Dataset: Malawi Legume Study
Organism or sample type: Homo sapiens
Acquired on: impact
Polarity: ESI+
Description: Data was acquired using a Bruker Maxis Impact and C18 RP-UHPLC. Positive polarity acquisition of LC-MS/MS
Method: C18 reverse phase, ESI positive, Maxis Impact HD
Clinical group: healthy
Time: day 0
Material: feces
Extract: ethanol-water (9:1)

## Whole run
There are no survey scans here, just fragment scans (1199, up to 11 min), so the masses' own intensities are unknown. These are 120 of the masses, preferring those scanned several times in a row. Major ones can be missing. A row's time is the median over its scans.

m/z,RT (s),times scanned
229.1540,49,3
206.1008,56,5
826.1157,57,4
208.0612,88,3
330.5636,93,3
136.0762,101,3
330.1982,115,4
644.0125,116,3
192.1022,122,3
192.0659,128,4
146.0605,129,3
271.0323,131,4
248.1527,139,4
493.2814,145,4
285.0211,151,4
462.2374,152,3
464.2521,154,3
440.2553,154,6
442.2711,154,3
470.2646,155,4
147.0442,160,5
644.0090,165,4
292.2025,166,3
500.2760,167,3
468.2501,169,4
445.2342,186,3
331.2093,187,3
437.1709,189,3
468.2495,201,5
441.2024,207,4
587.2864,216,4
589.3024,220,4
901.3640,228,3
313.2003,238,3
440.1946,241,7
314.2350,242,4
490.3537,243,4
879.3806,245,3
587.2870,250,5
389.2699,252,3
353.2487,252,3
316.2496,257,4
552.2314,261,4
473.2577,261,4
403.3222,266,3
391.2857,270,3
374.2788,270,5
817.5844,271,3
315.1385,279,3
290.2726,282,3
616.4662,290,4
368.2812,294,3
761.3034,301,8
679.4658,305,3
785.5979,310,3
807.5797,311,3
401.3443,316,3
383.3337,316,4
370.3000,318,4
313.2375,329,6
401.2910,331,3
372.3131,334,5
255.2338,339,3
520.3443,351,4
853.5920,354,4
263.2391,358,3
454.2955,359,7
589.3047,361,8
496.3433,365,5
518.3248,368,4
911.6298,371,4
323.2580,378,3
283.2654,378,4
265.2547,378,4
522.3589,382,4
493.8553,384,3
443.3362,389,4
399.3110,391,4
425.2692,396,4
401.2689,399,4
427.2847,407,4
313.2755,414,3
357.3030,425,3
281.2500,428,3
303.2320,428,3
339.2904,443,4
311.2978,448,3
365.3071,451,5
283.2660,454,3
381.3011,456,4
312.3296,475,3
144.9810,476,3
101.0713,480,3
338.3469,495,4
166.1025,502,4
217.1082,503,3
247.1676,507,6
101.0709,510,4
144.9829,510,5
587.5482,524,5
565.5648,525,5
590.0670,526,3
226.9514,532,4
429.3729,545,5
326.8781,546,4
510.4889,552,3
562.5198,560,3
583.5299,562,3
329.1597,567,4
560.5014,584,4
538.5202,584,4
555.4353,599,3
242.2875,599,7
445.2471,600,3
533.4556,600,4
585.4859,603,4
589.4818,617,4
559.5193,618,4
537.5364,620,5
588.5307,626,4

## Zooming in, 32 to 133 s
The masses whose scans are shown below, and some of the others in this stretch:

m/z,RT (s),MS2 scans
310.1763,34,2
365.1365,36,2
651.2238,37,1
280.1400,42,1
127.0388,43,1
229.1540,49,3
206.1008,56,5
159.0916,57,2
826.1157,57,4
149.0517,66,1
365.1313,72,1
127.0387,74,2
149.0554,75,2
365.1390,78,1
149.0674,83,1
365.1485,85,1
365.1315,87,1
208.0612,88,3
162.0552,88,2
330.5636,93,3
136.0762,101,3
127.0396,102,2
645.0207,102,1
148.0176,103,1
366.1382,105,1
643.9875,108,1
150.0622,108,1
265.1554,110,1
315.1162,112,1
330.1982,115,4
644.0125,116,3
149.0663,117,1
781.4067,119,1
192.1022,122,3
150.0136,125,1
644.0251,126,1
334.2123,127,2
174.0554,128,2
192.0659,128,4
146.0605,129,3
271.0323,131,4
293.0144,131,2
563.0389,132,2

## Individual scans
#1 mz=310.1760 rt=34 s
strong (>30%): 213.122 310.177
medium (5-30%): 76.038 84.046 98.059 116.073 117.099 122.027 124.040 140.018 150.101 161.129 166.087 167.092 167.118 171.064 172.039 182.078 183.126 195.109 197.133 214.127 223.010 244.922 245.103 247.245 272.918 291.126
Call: Tentative composition C15H24N3O4+. A better scan would help confirm this.

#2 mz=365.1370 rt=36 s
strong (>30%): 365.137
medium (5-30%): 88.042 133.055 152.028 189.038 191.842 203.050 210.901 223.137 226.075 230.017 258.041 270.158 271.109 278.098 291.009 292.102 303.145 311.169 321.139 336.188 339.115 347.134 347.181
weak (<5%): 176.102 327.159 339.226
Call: Composition C20H22NaO5+; not identified further. Another ion of the same compound would help confirm this.

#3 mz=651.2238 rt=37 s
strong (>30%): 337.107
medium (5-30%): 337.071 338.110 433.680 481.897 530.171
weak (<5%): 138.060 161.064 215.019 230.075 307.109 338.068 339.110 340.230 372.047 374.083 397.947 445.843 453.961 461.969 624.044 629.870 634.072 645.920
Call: Tentative composition C36H36NaO10+. Another ion of the same compound would help confirm this. (p = 0.60).
Annotated peaks:
- 307.109 = C21H16NaO+

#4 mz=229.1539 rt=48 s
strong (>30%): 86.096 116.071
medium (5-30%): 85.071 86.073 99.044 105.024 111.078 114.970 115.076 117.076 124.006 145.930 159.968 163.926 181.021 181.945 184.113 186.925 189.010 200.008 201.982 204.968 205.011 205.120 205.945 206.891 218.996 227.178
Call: Ion C11H21N2O3+, likely [M+H]+ of C11H20N2O3; structure open. A better scan would help confirm this. (p = 0.93).
Annotated peaks:
- 86.096 = C5H12N+ (loss of C6H9NO3)
- 99.044 = C5H7O2+ (loss of C6H14N2O)
- 115.076 = C6H11O2+ (loss of C5H10N2O)
- 116.071 = C5H10NO2+ (loss of C6H11NO)
Chance of each structure for C11H20N2O3 [M+H]+:
- H-Ile-Pro-OH, CCC(C)C(N)C(=O)N1CCCC1C(=O)O: 9%
- Leucylproline, CC(C)CC(N)C(=O)N1CCCC1C(=O)O: 7%
- something else: 84%

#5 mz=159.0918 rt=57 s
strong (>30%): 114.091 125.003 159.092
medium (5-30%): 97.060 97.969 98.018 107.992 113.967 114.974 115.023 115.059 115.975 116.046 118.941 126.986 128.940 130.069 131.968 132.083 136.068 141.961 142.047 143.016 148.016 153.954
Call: Composition C10H11N2+; not identified further. A better scan would help confirm this. Some main peaks are unassigned, so the spectrum may be mixed.

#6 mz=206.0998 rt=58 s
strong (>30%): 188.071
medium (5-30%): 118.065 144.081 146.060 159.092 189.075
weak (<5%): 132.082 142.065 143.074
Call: Tentative composition C15H12N+. May be an in-source fragment. Some main peaks are unassigned, so the spectrum may be mixed.

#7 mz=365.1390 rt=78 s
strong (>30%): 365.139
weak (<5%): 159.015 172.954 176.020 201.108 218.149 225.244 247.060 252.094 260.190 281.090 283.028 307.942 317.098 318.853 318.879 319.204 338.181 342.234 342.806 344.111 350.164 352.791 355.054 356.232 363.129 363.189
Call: Tentative composition C20H22NaO5+. Another ion of the same compound would help confirm this.

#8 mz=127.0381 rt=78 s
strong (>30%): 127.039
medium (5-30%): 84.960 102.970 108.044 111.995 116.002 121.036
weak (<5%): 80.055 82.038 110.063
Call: Tentative composition C6H7O3+. A better scan would help confirm this.

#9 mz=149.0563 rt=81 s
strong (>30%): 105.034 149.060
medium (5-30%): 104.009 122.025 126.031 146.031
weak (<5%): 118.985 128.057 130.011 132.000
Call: Tentative composition C7H10NaO2+. A better scan would help confirm this.

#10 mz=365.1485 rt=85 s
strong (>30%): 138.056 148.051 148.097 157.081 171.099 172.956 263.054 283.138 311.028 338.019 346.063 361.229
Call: Tentative composition C19H22N2NaO4+. Another ion of the same compound would help confirm this.

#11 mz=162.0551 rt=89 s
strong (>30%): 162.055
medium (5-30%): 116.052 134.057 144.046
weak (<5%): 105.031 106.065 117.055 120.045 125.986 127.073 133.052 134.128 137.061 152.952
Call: Composition C9H8NO2+; not identified further. May be an in-source fragment.

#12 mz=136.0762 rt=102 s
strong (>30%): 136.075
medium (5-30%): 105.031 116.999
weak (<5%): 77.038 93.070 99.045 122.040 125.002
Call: Tentative composition C8H10NO+.

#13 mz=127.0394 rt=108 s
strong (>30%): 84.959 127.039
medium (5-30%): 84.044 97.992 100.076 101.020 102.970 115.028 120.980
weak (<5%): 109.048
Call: Tentative composition C6H7O3+. A better scan would help confirm this.

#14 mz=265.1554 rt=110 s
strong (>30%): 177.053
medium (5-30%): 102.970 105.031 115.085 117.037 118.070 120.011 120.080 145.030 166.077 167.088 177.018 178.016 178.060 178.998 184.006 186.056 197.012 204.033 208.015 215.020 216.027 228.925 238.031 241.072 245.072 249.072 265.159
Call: Tentative composition C14H21N2O3+.

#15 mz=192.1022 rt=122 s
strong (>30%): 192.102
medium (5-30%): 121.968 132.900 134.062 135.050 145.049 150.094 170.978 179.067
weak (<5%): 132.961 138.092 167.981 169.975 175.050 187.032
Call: Composition C11H14NO2+; not identified further. A better scan would help confirm this.

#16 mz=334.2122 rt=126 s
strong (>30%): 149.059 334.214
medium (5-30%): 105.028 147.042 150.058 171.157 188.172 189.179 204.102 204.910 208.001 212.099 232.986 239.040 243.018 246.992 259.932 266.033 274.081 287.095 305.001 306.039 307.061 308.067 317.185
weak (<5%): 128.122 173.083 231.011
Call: Ion C18H28N3O3+, likely [M+H]+ of C18H27N3O3; structure open. A better scan would help confirm this. (p = 0.75).
Annotated peaks:
- 204.102 = C12H14NO2+ (loss of C6H14N2O)
- 317.185 = C18H25N2O3+ (loss of NH3)
- 334.214 = precursor

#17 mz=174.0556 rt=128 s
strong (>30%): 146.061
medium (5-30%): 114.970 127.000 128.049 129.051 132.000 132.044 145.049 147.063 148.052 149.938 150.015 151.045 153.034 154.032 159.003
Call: Composition C10H8NO2+; not identified further. A better scan would help confirm this. (p = 0.98).
Annotated peaks:
- 128.049 = C9H6N+ (loss of CH2O2)
- 132.044 = C8H6NO+ (loss of C2H2O)
- 146.061 = C9H8NO+ (loss of CO)
Chance of each structure:
- (2-oxo-2,3-dihydro-1H-indol-3-yl)acetic acid, O=C(O)CC1C(O)=Nc2ccccc21 as [M+H-H2O]+: 8%
- N-Phenylmaleimide, O=C1C=CC(=O)N1c1ccccc1 as [M+H]+: 3%
- something else: 89%

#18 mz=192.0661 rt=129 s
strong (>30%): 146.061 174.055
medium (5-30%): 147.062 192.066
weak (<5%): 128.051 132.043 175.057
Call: [M+H]+ of C10H9NO3, probably (2-oxo-2,3-dihydro-1H-indol-3-yl)acetic acid, O=C(O)CC1C(O)=Nc2ccccc21. (p = 0.78).
Annotated peaks:
- 128.051 = C9H6N+ (loss of CH2O2 + H2O)
- 146.061 = C9H8NO+ (loss of CH2O2)
- 174.055 = C10H8NO2+ (loss of H2O)
- 192.066 = precursor
Chance of each structure for C10H9NO3 [M+H]+:
- (2-oxo-2,3-dihydro-1H-indol-3-yl)acetic acid, O=C(O)CC1C(O)=Nc2ccccc21: 78%
- 4-hydroxy-1,2-dihydroquinoline-2-carboxylic acid, O=C(O)C1C=C(O)c2ccccc2N1: 3%
- something else: 19%

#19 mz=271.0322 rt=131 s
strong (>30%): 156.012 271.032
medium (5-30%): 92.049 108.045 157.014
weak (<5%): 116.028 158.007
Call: C9H10N4O2S2, seen as [M+H]+. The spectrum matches sulfamethizole, c1(S(=O)(=O)Nc2nnc(C)s2)ccc(N)cc1 (MSI level 2).
Annotated peaks:
- 92.049 = C6H6N+ (loss of C3H5N3O2S2)
- 108.045 = C6H6NO+ (loss of C3H5N3OS2)
- 116.028 = C3H6N3S+ (loss of C6H5NO2S)
- 156.012 = C6H6NO2S+ (loss of C3H5N3S)
- 271.032 = precursor

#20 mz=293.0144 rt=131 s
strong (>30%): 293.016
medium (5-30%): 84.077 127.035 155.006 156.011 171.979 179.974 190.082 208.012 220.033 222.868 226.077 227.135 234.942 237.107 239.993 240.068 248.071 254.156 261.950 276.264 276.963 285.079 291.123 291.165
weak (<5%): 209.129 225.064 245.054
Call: Appears at about the same time as scan 19, and together they fit one molecule, C9H10N4O2S2, as [M+H]+ there and [M+Na]+ here. So this ion is probably C9H10N4NaO2S2+.

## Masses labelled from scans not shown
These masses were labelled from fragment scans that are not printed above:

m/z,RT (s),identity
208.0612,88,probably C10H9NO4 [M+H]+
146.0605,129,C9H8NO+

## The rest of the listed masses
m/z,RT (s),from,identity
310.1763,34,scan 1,tentatively C15H24N3O4+
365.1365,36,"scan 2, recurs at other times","probably C20H22NaO5+ (perhaps background, or a peak's tail)"
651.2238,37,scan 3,tentatively C36H36NaO10+
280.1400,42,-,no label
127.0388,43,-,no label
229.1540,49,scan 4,probably C11H20N2O3 [M+H]+
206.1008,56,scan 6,tentatively C15H12N+ (the spectrum may be mixed)
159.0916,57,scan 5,probably C10H11N2+ (the spectrum may be mixed)
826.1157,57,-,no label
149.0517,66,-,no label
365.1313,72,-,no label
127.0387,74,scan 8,tentatively C6H7O3+
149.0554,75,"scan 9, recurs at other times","tentatively C7H10NaO2+ (perhaps background, or a peak's tail)"
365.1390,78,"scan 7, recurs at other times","tentatively C20H22NaO5+ (perhaps background, or a peak's tail)"
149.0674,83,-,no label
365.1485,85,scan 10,tentatively C19H22N2NaO4+
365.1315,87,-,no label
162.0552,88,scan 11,probably C9H8NO2+
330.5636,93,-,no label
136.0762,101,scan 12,tentatively C8H10NO+
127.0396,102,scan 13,tentatively C6H7O3+
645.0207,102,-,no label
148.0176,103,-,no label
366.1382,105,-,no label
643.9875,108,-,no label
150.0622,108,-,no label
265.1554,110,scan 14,tentatively C14H21N2O3+
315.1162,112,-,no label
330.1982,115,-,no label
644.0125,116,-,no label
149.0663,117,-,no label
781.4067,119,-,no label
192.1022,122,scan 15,probably C11H14NO2+
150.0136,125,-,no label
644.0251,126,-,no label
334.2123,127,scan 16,probably C18H27N3O3 [M+H]+
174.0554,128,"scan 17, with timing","probably [M+H-H2O]+ of the molecule that gives 192.0659 (likely (2-oxo-2,3-dihydro-1H-indol-3-yl)acetic acid)"
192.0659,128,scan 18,"likely (2-oxo-2,3-dihydro-1H-indol-3-yl)acetic acid, C10H9NO3 [M+H]+"
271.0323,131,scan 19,"putatively sulfamethizole, C9H10N4O2S2 [M+H]+, often an added standard"
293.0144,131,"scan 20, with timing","probably [M+Na]+ of the molecule that gives 271.0323 (putatively sulfamethizole), often an added standard"
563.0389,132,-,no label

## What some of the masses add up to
- At 128 s, 2 masses probably come from one molecule, likely (2-oxo-2,3-dihydro-1H-indol-3-yl)acetic acid (C10H9NO3): 192.0659 [M+H]+ and 174.0554 [M+H-H2O]+.
- At 131 s, 2 masses probably come from one molecule, putatively sulfamethizole (C9H10N4O2S2), often an added standard: 271.0323 [M+H]+ and 293.0144 [M+Na]+.